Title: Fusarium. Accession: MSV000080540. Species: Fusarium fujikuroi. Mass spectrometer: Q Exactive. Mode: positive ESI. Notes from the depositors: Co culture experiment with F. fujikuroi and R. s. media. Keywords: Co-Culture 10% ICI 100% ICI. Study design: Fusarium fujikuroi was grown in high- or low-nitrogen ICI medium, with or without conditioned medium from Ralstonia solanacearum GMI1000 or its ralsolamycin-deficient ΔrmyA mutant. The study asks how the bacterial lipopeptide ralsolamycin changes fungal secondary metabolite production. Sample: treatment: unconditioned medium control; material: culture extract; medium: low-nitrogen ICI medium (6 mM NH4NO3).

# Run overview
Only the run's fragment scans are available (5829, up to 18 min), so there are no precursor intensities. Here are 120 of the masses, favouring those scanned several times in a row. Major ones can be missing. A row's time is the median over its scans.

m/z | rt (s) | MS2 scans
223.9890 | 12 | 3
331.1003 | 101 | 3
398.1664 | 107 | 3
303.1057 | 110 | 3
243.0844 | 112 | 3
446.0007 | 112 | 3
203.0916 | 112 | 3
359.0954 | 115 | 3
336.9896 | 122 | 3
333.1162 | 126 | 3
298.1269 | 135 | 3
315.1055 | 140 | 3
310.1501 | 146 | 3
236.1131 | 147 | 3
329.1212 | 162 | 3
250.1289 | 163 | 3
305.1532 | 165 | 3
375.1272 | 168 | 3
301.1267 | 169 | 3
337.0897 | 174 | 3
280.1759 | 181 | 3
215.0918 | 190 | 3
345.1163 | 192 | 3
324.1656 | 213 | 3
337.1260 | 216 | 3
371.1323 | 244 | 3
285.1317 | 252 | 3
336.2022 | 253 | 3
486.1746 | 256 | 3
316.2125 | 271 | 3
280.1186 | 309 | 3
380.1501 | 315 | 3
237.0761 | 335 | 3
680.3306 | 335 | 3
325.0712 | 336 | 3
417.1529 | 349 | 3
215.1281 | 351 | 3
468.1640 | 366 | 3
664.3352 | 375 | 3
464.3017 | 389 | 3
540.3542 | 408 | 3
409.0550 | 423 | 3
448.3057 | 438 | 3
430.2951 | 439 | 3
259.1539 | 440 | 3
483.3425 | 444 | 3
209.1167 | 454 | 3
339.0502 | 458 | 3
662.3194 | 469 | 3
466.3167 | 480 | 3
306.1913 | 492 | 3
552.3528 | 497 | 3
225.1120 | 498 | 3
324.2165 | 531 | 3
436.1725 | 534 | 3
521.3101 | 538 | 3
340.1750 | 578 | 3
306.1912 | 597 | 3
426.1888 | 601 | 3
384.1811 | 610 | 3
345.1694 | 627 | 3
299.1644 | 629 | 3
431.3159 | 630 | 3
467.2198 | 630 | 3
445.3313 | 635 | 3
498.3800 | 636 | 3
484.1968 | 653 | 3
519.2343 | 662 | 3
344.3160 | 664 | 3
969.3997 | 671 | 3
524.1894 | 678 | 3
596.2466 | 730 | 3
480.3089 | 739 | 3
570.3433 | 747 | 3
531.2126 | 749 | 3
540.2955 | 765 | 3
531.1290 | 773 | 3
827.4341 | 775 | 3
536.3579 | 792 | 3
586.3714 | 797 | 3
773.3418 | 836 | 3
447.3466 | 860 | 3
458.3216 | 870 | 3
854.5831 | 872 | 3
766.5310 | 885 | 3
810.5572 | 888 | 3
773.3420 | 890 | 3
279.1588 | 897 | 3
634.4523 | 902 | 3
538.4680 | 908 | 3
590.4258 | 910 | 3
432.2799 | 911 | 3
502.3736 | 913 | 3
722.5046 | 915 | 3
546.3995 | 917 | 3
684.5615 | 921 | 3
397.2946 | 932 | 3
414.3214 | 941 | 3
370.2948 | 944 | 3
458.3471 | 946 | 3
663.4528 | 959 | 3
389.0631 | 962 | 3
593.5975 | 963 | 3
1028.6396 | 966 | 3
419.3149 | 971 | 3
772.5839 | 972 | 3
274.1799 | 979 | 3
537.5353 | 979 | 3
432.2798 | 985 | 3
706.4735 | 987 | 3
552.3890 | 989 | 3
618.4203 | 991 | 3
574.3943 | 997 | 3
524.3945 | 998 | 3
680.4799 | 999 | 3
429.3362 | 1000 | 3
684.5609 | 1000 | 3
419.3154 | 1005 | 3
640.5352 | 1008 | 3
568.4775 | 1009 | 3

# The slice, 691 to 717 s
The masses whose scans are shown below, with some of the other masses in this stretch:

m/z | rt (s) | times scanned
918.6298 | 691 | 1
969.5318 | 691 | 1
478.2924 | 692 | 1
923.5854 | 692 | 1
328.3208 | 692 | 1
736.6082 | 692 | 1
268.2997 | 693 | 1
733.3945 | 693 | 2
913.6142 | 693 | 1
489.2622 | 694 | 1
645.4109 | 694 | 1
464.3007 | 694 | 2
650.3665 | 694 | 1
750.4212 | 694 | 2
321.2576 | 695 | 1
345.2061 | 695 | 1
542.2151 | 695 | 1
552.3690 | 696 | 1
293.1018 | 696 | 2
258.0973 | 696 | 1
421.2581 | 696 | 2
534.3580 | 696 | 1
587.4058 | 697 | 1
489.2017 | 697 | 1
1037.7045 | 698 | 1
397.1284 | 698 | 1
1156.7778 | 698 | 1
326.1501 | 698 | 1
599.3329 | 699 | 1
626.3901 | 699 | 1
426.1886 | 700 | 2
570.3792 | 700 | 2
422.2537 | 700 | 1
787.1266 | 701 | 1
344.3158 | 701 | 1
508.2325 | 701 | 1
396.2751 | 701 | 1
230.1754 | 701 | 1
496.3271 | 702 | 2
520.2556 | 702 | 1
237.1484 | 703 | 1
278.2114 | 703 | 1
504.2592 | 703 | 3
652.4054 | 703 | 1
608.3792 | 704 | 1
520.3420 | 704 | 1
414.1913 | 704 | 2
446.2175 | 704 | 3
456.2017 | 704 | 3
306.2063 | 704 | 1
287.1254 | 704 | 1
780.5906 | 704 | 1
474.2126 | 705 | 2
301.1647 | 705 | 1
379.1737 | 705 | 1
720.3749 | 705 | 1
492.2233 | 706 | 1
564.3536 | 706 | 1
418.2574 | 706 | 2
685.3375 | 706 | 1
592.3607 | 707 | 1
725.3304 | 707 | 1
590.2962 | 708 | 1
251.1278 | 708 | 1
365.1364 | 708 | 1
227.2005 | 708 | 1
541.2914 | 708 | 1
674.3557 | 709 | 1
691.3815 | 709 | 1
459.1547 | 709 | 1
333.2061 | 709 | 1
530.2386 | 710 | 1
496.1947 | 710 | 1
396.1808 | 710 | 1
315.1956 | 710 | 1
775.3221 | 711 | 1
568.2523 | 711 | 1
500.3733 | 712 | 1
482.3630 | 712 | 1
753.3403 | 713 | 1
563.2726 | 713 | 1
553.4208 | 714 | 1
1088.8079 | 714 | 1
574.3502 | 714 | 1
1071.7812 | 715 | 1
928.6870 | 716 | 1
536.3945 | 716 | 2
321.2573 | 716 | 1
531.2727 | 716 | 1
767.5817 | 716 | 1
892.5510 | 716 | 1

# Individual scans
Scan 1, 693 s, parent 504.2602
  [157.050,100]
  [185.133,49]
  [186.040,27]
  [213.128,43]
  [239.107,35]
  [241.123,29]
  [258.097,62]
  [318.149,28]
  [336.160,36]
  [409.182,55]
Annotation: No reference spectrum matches. No formula scored well.

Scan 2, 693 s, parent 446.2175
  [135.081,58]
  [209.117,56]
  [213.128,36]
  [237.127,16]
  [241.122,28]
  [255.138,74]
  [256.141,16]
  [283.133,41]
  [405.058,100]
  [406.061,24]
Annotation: Best ion formula, uncertain: C24H32NO7+.
Peak assignments:
- 135.081 C9H11O+
- 209.117 C12H17O3+
- 213.128 C15H17O+
- 237.127 C17H17O+
- 241.122 C16H17O2+
- 255.138 C17H19O2+
- 283.133 C18H19O3+

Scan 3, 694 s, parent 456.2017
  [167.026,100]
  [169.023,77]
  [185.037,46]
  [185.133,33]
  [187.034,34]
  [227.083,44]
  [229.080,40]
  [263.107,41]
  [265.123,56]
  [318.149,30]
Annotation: Ion formula C25H30NO7+; adduct and structure open. This scan alone may not settle the call.
Peak assignments:
- 185.133 C14H17+
- 263.107 C18H15O2+
- 265.123 C18H17O2+
- 318.149 C21H20NO2+

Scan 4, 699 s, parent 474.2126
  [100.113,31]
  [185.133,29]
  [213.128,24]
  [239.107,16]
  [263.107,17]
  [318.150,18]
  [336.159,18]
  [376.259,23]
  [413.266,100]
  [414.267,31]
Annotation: Likely formula C25H31NO8 ([M+H]+, ion C25H32NO8+). This scan alone may not settle the call.
Peak assignments:
- 100.113 C6H14N+
- 185.133 C14H17+
- 213.128 C15H17O+
- 239.107 C16H15O2+
- 263.107 C18H15O2+
- 336.159 C21H22NO3+

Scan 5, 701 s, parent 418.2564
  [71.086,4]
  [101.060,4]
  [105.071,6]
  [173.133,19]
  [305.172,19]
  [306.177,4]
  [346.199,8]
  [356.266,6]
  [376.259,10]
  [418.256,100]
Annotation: Likely formula C22H37NO5 ([M+Na]+, ion C22H37NNaO5+).
Peak assignments:
- 71.086 C5H11+
- 101.060 C5H9O2+
- 105.071 C8H9+
- 173.133 C13H17+
- 305.172 C16H26NaO4+
- 346.199 C18H29NNaO4+ (loss of C4H8O)
- 418.256 C22H37NNaO5+ (precursor)

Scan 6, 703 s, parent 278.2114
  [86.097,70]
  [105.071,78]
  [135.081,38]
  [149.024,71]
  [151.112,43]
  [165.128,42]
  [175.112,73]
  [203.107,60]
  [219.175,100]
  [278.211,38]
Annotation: Ion formula C17H28NO2+; adduct and structure open.
Peak assignments:
- 105.071 C8H9+
- 135.081 C9H11O+
- 151.112 C10H15O+
- 165.128 C11H17O+
- 175.112 C12H15O+
- 219.175 C15H23O+ (loss of C2H5NO)
- 278.211 C17H28NO2+ (precursor)

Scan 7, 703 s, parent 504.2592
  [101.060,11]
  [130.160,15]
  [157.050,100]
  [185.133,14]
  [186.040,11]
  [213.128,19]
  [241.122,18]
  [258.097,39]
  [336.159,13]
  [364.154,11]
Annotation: Best ion formula, uncertain: C27H38NO8+. This ion alone may not settle the call.
Peak assignments:
- 101.060 C5H9O2+
- 130.160 C8H20N+
- 157.050 C7H9O4+
- 185.133 C14H17+
- 186.040 C7H8NO5+
- 213.128 C15H17O+
- 241.122 C16H17O2+
- 258.097 C11H16NO6+
- 336.159 C18H24O6+•
- 364.154 C19H24O7+•

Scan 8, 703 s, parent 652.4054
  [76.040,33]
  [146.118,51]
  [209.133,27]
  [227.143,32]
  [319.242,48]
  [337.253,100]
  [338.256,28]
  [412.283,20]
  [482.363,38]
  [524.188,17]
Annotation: Best ion formula, uncertain: C35H58NO10+. This scan alone may not settle the call.
Peak assignments:
- 76.040 C2H6NO2+
- 146.118 C7H16NO2+
- 209.133 C16H17+
- 227.143 C16H19O+
- 319.242 C24H31+
- 337.253 C24H33O+
- 412.283 C23H40O6+•
- 482.363 C31H48NO3+

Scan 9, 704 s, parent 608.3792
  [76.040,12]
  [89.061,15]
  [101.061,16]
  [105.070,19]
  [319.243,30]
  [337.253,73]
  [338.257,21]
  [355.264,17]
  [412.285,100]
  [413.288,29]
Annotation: Likely formula C33H53NO9 ([M+H]+, ion C33H54NO9+).
Chance of each structure for C33H53NO9 [M+H]+:
- CC(CCC(=O)NCC(=O)O)C1CCC2C3C(O)CC4CC(OC(=O)CCCCCC(=O)O)CCC4(C)C3CC(O)C12C (in silico) (0.12)
- CC(CCC(=O)NCC(=O)O)C1CCC2C3C(O)CC4CC(O)CCC4(C)C3CC(OC(=O)CCCCCC(=O)O)C12C (in silico) (0.03)
- other (0.85)
Peak assignments:
- 76.040 C2H6NO2+
- 101.061 C5H9O2+
- 105.070 C8H9+
- 319.243 C24H31+
- 337.253 C24H33O+
- 355.264 C24H35O2+
- 412.285 C26H38NO3+

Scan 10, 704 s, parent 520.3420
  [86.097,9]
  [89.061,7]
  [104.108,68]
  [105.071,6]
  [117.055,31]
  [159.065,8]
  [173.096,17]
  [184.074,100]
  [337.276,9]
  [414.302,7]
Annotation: LPC 18:2, C26H50NO7P, [M+H]+; lysophosphatidylcholine by its class-specific fragments.
Peak assignments:
- 86.097 C5H12N+
- 104.108 C5H14NO+
- 105.071 C8H9+
- 117.055 C5H9O3+
- 159.065 C7H11O4+
- 173.096 C12H13O+
- 184.074 C5H15NO4P+
- 337.276 C21H37O3+
- 414.302 C26H40NO3+

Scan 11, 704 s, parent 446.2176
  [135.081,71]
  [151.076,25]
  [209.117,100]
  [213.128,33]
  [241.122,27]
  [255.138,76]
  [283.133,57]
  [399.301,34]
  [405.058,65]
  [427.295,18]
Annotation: Best ion formula, uncertain: C24H32NO7+.
Peak assignments:
- 135.081 C9H11O+
- 151.076 C9H11O2+
- 209.117 C12H17O3+
- 213.128 C15H17O+
- 241.122 C16H17O2+
- 255.138 C17H19O2+
- 283.133 C18H19O3+

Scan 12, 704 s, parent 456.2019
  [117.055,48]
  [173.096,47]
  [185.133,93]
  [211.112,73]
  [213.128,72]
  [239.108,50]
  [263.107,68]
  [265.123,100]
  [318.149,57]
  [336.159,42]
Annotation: Probably not a sample metabolite as such: calcium adduct ion, CaC16H37N4O6Cl+.

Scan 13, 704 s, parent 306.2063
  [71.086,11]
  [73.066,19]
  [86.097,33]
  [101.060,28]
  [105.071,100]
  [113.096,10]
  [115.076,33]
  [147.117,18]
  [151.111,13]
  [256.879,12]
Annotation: Ion formula C18H28NO3+; adduct and structure open.
Peak assignments:
- 71.086 C5H11+
- 73.066 C4H9O+
- 86.097 C5H12N+
- 101.060 C5H9O2+
- 105.071 C8H9+
- 113.096 C7H13O+
- 115.076 C6H11O2+
- 147.117 C11H15+
- 151.111 C10H15O+

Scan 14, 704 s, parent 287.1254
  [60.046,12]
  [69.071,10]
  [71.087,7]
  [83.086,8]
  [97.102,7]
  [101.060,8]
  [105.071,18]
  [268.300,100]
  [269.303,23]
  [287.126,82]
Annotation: Best ion formula, uncertain: C15H20NaO4+. Some main peaks are unassigned, so the spectrum may be mixed.

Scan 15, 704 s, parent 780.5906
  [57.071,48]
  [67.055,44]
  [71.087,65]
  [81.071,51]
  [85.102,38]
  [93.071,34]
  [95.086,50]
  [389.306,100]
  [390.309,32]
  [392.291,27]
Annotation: Ion formula C45H83NO7P+; adduct and structure open. Class: Glycerophospholipids.
Peak assignments:
- 57.071 C4H9+
- 67.055 C5H7+
- 71.087 C5H11+
- 81.071 C6H9+
- 85.102 C6H13+
- 93.071 C7H9+
- 95.086 C7H11+
- 389.306 C25H41O3+

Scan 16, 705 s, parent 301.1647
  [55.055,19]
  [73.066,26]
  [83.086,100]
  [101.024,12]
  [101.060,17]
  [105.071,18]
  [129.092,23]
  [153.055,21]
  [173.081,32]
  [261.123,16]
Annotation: Best ion formula, uncertain: C15H25O6+.
Peak assignments:
- 55.055 C4H7+
- 73.066 C4H9O+
- 83.086 C6H11+
- 101.024 C4H5O3+
- 101.060 C5H9O2+
- 105.071 C8H9+
- 129.092 C7H13O2+
- 153.055 C8H9O3+
- 173.081 C8H13O4+

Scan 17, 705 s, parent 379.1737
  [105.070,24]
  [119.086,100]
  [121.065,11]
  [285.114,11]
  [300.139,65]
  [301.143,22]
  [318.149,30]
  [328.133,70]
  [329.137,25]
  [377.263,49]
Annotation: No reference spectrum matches. No formula scored well. Low-mass fragments fit 121.065 C8H9O+, 119.086 C9H11+, 105.070 C8H9+.

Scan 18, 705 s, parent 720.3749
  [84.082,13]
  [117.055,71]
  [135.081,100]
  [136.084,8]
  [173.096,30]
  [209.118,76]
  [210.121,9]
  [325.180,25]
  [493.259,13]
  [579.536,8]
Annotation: Likely formula C41H50O10 ([M+NH4]+, ion C41H54NO10+). Class: Benzene and substituted derivatives.
Chance of each structure for C41H50O10 [M+NH4]+:
- CC(=O)OCC(O)COc1ccc(C(C)(C)c2ccc(OCC(O)COc3ccc(C(C)(C)c4ccc(OCC(O)CO)cc4)cc3)cc2)cc1 (in silico) (0.13)
- other (0.87)
Peak assignments:
- 117.055 C5H9O3+
- 135.081 C9H11O+
- 173.096 C12H13O+
- 209.118 C12H17O3+
- 325.180 C21H25O3+
- 493.259 C30H37O6+

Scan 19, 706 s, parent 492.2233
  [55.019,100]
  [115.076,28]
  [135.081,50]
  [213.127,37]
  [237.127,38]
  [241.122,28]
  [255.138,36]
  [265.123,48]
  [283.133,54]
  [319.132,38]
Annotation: Ion formula C25H34NO9+; adduct and structure open. This ion alone may not settle the call.
Peak assignments:
- 55.019 C3H3O+
- 115.076 C6H11O2+
- 135.081 C9H11O+
- 213.127 C15H17O+
- 237.127 C17H17O+
- 241.122 C16H17O2+
- 255.138 C17H19O2+
- 265.123 C18H17O2+
- 283.133 C18H19O3+

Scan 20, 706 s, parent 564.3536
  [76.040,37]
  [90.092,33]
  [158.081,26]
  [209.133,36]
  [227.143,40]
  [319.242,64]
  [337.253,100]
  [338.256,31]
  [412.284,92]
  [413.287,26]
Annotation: Likely formula C31H49NO8 ([M+H]+, ion C31H50NO8+).
Chance of each structure for C31H49NO8 [M+H]+:
- CC(=O)CCC(=O)OC1CCC2(C)C(C1)CC(O)C1C2CC(O)C2(C)C(C(C)CCC(=O)NCC(=O)O)CCC12 (in silico) (0.12)
- CC(=O)CCC(=O)OC1CC2C(C(O)CC3CC(O)CCC32C)C2CCC(C(C)CCC(=O)NCC(=O)O)C12C (in silico) (0.03)
- other (0.85)
Peak assignments:
- 76.040 C2H6NO2+
- 90.092 C4H12NO+
- 158.081 C7H12NO3+
- 209.133 C16H17+
- 227.143 C16H19O+
- 337.253 C24H33O+
- 412.284 C26H38NO3+

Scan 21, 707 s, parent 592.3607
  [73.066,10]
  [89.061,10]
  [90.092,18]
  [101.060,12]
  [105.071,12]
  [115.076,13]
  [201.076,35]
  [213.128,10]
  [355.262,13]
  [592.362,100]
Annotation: [M+Na]+ of C34H51NO6; a weak lead is COC(=O)C(Cc1ccccc1)NC(=O)CCC(C)C1CCC2C3C(O)CC4CC(O)CCC4(C)C3CC(O)C12C or something close to it. This ion alone may not settle the call.
Peak assignments:
- 73.066 C4H9O+
- 90.092 C4H12NO+
- 101.060 C5H9O2+
- 105.071 C8H9+
- 115.076 C6H11O2+
- 201.076 C9H13O5+
- 213.128 C15H17O+
- 355.262 C22H36NaO2+
- 592.362 C34H51NNaO6+ (precursor)

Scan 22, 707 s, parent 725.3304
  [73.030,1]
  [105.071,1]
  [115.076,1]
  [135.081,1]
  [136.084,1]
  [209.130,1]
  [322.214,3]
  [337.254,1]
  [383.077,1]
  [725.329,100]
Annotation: Appears at about the same time as scan 18, and together they fit one molecule, C41H50O10, as [M+NH4]+ there and [M+Na]+ here. Without that clue: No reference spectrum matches. No formula scored well. Low-mass fragments fit 135.081 C9H11O+, 115.076 C6H11O2+, 105.071 C8H9+.

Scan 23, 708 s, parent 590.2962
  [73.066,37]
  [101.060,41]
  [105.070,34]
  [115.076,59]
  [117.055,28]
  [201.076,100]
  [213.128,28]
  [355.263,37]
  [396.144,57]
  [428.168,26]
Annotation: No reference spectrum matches. Candidate ion formulas, none certain: C31H44NO10+ 0.57. If C31H44NO10+: assigned ions: 355.263 C24H35O2+, 213.128 C15H17O+, 201.076 C9H13O5+, 117.055 C5H9O3+, 115.076 C6H11O2+, 105.070 C8H9+, 101.060 C5H9O2+, 73.066 C4H9O+.

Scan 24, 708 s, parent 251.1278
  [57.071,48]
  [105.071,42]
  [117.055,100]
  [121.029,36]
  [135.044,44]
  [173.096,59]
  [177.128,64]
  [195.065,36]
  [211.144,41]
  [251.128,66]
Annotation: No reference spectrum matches. No formula scored well. Mass differences fit C4H8 to 195.065, C2H2O3 to 177.128, C6H10O4 to 105.071. Low-mass fragments fit 117.055 C5H9O3+, 105.071 C8H9+.

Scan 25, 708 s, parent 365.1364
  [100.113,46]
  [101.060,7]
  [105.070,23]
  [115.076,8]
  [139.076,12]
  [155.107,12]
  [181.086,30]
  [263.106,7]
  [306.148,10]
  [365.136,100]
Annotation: Best ion formula, uncertain: C20H22NaO5+. This ion alone may not settle the call.
Peak assignments:
- 101.060 C5H9O2+
- 105.070 C8H9+
- 115.076 C6H11O2+
- 139.076 C8H11O2+
- 155.107 C9H15O2+
- 181.086 C10H13O3+
- 365.136 C20H22NaO5+ (precursor)

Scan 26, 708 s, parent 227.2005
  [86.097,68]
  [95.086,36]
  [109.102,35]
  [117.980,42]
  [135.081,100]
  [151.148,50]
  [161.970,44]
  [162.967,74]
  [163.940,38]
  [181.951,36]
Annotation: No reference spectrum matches. No formula scored well. Low-mass fragments fit 151.148 C11H19+, 109.102 C8H13+, 95.086 C7H11+.

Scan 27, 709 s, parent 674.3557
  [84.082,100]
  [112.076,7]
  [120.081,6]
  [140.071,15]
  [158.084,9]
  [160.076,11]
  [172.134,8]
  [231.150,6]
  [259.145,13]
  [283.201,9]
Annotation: Likely formula C37H47N5O7 ([M+H]+, ion C37H48N5O7+). Class: Carboxylic acids and derivatives.
Chance of each structure for C37H47N5O7 [M+H]+:
- COn1cc(CC2NC(=O)C(CCCCCC(=O)C(C)O)NC(=O)C3CCCCN3C(=O)C(Cc3ccccc3)NC2=O)c2ccccc21 (in silico) (0.21)
- other (0.79)
Peak assignments:
- 84.082 C5H10N+
- 112.076 C6H10NO+
- 120.081 C8H10N+
- 140.071 C7H10NO2+
- 160.076 C10H10NO+
- 172.134 C9H18NO2+
- 231.150 C14H19N2O+
- 259.145 C15H19N2O2+

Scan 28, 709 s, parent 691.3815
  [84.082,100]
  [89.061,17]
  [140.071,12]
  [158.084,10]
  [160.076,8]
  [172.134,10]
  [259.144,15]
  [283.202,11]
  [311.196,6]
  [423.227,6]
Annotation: Appears at about the same time as scan 27, and together they fit one molecule, C37H47N5O7, as [M+H]+ there and [M+NH4]+ here. So this ion is probably C37H51N6O7+.
Peak assignments:
- 84.082 C5H10N+
- 140.071 C7H10NO2+
- 158.084 C10H10N2+•
- 160.076 C10H10NO+
- 172.134 C9H18NO2+
- 283.202 C15H27N2O3+

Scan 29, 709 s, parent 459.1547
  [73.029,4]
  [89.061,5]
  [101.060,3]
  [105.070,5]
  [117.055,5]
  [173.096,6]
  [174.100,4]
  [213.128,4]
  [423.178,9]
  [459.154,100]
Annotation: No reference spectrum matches. No formula scored well. Low-mass fragments fit 117.055 C5H9O3+, 105.070 C8H9+, 101.060 C5H9O2+, 89.061 C4H9O2+, 73.029 C3H5O2+.

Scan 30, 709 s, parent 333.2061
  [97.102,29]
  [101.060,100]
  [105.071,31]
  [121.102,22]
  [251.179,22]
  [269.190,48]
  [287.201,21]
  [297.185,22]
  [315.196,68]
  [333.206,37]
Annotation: Ion formula C20H29O4+; adduct and structure open.
Peak assignments:
- 97.102 C7H13+
- 101.060 C5H9O2+
- 105.071 C8H9+
- 121.102 C9H13+
- 251.179 C19H23+
- 269.190 C19H25O+ (loss of CH2O2 + H2O)
- 287.201 C19H27O2+ (loss of CH2O2)
- 297.185 C20H25O2+ (loss of 2 H2O)
- 315.196 C20H27O3+ (loss of H2O)
- 333.206 C20H29O4+ (precursor)

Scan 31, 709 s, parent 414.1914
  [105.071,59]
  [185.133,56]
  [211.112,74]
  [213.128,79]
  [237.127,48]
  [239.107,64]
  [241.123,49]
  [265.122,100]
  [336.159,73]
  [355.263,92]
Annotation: Likely formula C23H27NO6 ([M+H]+, ion C23H28NO6+).
Peak assignments:
- 105.071 C8H9+
- 185.133 C14H17+
- 211.112 C15H15O+
- 213.128 C15H17O+
- 237.127 C17H17O+
- 239.107 C16H15O2+
- 241.123 C16H17O2+
- 265.122 C18H17O2+
- 336.159 C21H22NO3+ (loss of C2H6O3)

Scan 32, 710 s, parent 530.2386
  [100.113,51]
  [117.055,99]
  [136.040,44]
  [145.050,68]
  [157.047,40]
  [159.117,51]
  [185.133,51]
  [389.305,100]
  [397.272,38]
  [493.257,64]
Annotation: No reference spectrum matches. No formula scored well. Low-mass fragments fit 159.117 C12H15+, 117.055 C5H9O3+, 100.113 C6H14N+.

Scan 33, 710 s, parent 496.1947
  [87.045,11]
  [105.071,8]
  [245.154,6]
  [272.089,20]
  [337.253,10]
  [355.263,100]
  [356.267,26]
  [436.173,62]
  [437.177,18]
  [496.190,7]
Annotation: Best ion formula, uncertain: C25H31NNaO8+. This ion alone may not settle the call. Some main peaks are unassigned, so the spectrum may be mixed.

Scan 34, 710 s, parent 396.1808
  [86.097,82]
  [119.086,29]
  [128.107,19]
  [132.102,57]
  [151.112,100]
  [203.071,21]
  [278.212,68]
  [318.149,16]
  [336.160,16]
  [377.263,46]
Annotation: Best ion formula, uncertain: C23H26NO5+. This scan alone may not settle the call.
Peak assignments:
- 86.097 C5H12N+
- 119.086 C9H11+
- 128.107 C7H14NO+
- 132.102 C6H14NO2+
- 151.112 C10H15O+
- 203.071 C12H11O3+
- 318.149 C21H20NO2+ (loss of C2H6O3)
- 336.160 C21H22NO3+ (loss of C2H4O2)

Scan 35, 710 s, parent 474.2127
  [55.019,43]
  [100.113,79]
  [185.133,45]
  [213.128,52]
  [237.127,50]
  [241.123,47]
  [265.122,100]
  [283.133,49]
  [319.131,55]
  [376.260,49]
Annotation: Likely formula C25H31NO8 ([M+H]+, ion C25H32NO8+). This scan alone may not settle the call.
Peak assignments:
- 55.019 C3H3O+
- 100.113 C6H14N+
- 185.133 C14H17+
- 213.128 C15H17O+
- 237.127 C17H17O+
- 241.123 C16H17O2+
- 265.122 C18H17O2+
- 283.133 C18H19O3+

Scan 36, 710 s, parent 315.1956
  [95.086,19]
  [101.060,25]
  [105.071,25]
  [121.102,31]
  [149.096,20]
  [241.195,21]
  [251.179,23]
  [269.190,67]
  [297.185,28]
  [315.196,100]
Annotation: Ion formula C20H27O3+; adduct and structure open.
Peak assignments:
- 95.086 C7H11+
- 101.060 C5H9O2+
- 105.071 C8H9+
- 121.102 C9H13+
- 149.096 C10H13O+
- 241.195 C18H25+ (loss of C2H2O3)
- 251.179 C19H23+ (loss of CH2O2 + H2O)
- 269.190 C19H25O+ (loss of CH2O2)
- 297.185 C20H25O2+ (loss of H2O)
- 315.196 C20H27O3+ (precursor)

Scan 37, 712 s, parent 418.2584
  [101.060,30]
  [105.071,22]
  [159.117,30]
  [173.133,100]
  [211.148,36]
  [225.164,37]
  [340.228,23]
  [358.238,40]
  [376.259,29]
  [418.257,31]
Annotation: Ion formula C24H36NO5+; adduct and structure open.
Peak assignments:
- 101.060 C5H9O2+
- 105.071 C8H9+
- 159.117 C12H15+
- 173.133 C13H17+
- 211.148 C16H19+
- 225.164 C17H21+
- 340.228 C22H30NO2+ (loss of C2H6O3)
- 358.238 C22H32NO3+ (loss of C2H4O2)
- 418.257 C24H36NO5+ (precursor)

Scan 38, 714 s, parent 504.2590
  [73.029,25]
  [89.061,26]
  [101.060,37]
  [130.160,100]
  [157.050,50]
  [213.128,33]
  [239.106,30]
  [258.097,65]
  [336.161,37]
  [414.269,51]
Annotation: Best ion formula, uncertain: C27H38NO8+. This ion alone may not settle the call.
Peak assignments:
- 73.029 C3H5O2+
- 101.060 C5H9O2+
- 130.160 C8H20N+
- 157.050 C7H9O4+
- 213.128 C15H17O+
- 239.106 C16H15O2+
- 258.097 C11H16NO6+

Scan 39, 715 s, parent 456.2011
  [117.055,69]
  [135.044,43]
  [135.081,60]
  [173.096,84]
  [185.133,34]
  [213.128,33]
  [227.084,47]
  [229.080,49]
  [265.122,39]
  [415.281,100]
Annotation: Best ion formula, uncertain: C25H30NO7+. This ion alone may not settle the call.
Peak assignments:
- 117.055 C5H9O3+
- 135.044 C8H7O2+
- 135.081 C9H11O+
- 173.096 C12H13O+
- 185.133 C14H17+
- 213.128 C15H17O+
- 265.122 C18H17O2+

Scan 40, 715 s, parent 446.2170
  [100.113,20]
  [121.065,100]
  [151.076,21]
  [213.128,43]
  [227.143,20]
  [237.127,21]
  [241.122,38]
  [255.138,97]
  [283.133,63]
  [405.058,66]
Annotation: Likely formula C24H31NO7 ([M+H]+, ion C24H32NO7+).
Peak assignments:
- 100.113 C6H14N+
- 121.065 C8H9O+
- 151.076 C9H11O2+
- 213.128 C15H17O+
- 237.127 C17H17O+
- 241.122 C16H17O2+
- 255.138 C17H19O2+
- 283.133 C18H19O3+

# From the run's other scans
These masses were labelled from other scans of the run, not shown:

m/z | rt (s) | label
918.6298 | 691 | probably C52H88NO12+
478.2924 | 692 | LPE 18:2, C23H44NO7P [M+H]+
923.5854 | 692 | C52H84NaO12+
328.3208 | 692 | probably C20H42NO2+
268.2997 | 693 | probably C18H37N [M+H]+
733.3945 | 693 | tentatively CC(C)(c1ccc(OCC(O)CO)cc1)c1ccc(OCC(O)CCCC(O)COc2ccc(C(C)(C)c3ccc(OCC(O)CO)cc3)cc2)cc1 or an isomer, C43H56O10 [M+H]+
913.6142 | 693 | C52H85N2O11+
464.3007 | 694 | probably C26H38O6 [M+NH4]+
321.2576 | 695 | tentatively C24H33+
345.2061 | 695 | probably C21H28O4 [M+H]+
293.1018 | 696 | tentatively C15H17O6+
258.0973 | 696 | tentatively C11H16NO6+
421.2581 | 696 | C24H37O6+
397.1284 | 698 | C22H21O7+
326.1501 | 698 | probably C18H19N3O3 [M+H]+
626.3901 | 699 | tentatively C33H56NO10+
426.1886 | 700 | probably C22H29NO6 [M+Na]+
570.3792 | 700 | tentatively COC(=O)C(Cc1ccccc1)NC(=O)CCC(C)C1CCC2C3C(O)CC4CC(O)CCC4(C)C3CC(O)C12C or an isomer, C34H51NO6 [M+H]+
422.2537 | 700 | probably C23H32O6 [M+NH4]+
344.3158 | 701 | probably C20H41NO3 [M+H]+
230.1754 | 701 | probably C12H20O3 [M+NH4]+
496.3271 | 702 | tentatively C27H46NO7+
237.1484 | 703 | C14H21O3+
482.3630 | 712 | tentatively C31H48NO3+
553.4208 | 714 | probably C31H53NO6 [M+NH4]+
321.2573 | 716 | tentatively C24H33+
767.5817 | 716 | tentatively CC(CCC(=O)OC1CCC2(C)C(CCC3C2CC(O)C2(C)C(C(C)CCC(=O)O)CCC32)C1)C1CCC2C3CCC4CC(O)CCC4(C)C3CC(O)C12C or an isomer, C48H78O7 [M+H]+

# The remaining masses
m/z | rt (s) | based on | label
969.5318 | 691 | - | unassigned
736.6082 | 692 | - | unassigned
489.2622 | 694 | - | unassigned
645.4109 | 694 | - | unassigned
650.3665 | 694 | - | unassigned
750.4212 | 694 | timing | probably [M+NH4]+ of the molecule that gives 733.3945 (C43H56O10)
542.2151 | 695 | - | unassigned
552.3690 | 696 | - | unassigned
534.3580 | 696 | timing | probably [M+H-2H2O]+ of the molecule that gives 570.3792 (C34H51NO6)
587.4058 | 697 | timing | probably [M+NH4]+ of the molecule that gives 570.3792 (C34H51NO6)
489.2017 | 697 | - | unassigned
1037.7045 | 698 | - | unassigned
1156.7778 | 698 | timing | probably [2M+NH4]+ of the molecule that gives 570.3792 (C34H51NO6)
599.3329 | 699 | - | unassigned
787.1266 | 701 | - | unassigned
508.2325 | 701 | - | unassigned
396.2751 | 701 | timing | probably [M+H]+ of the molecule that gives 418.2574 (C22H37NO5)
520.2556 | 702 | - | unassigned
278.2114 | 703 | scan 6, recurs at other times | C17H28NO2+ (perhaps background, or a peak's tail)
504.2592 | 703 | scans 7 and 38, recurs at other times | tentatively C27H38NO8+ (perhaps background, or a peak's tail)
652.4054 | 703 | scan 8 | tentatively C35H58NO10+
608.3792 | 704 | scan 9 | probably C33H53NO9 [M+H]+
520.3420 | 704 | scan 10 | LPC 18:2, C26H50NO7P [M+H]+
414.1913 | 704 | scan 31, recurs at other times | probably C23H27NO6 [M+H]+ (perhaps background, or a peak's tail)
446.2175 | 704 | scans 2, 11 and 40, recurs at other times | probably C24H31NO7 [M+H]+ (perhaps background, or a peak's tail)
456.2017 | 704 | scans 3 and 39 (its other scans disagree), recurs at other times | probably C25H30NO7+ (perhaps background, or a peak's tail)
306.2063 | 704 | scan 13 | C18H28NO3+
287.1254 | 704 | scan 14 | tentatively C15H20NaO4+ (the spectrum may be mixed)
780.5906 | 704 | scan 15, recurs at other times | C45H83NO7P+ (perhaps background, or a peak's tail)
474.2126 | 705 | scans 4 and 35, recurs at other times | probably C25H31NO8 [M+H]+ (perhaps background, or a peak's tail)
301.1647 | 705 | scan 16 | tentatively C15H25O6+
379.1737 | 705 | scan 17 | unassigned
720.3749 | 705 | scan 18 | probably C41H50O10 [M+NH4]+
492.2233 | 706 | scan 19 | probably C25H34NO9+
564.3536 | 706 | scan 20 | probably C31H49NO8 [M+H]+
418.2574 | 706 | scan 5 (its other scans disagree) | probably C22H37NO5 [M+Na]+
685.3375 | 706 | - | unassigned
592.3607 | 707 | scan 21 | tentatively COC(=O)C(Cc1ccccc1)NC(=O)CCC(C)C1CCC2C3C(O)CC4CC(O)CCC4(C)C3CC(O)C12C or an isomer, C34H51NO6 [M+Na]+
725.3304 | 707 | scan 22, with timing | probably [M+Na]+ of the molecule that gives 720.3749 (C41H50O10)
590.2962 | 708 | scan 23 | unassigned
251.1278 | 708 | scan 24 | unassigned
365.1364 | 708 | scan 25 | tentatively C20H22NaO5+
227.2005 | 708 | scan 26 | unassigned
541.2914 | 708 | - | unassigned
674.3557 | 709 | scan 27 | probably C37H47N5O7 [M+H]+
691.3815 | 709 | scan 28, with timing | probably [M+NH4]+ of the molecule that gives 674.3557 (C37H47N5O7)
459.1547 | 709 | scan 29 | unassigned
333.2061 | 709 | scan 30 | C20H29O4+
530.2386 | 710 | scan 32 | unassigned
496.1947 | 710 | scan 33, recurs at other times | tentatively C25H31NNaO8+ (the spectrum may be mixed) (perhaps background, or a peak's tail)
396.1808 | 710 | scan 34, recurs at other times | tentatively C23H26NO5+ (perhaps background, or a peak's tail)
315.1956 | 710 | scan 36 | C20H27O3+
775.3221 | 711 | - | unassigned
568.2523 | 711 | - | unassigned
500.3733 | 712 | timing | probably [M+H-2H2O]+ of the molecule that gives 553.4208 (C31H53NO6)
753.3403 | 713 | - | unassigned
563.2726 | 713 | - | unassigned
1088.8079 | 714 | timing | probably [2M+NH4]+ of the molecule that gives 553.4208 (C31H53NO6)
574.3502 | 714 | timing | probably [M+K]+ of the molecule that gives 553.4208 (C31H53NO6)
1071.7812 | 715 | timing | probably [2M+H]+ of the molecule that gives 553.4208 (C31H53NO6)
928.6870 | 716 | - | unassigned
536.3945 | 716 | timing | probably [M+H]+ of the molecule that gives 553.4208 (C31H53NO6)
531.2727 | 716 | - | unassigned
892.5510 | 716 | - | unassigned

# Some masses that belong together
- At 693 s, 2 masses probably come from one molecule, tentatively CC(C)(c1ccc(OCC(O)CO)cc1)c1ccc(OCC(O)CCCC(O)COc2ccc(C(C)(C)c3ccc(OCC(O)CO)cc3)cc2)cc1 or an isomer (C43H56O10): 733.3945 [M+H]+ and 750.4212 [M+NH4]+.
- At 700 s, 4 masses probably come from one molecule, tentatively COC(=O)C(Cc1ccccc1)NC(=O)CCC(C)C1CCC2C3C(O)CC4CC(O)CCC4(C)C3CC(O)C12C or an isomer (C34H51NO6): 570.3792 [M+H]+, 587.4058 [M+NH4]+, 534.3580 [M+H-2H2O]+ and 1156.7778 [2M+NH4]+.
- At 705 s, 2 masses probably come from one molecule, C41H50O10: 720.3749 [M+NH4]+ and 725.3304 [M+Na]+.
- At 706 s, 2 masses probably come from one molecule, C22H37NO5: 418.2574 [M+Na]+ and 396.2751 [M+H]+.
- At 709 s, 2 masses probably come from one molecule, C37H47N5O7: 674.3557 [M+H]+ and 691.3815 [M+NH4]+.
- At 714 s, 6 masses probably come from one molecule, C31H53NO6: 553.4208 [M+NH4]+, 536.3945 [M+H]+, 574.3502 [M+K]+, 500.3733 [M+H-2H2O]+, 1071.7812 [2M+H]+ and 1088.8079 [2M+NH4]+.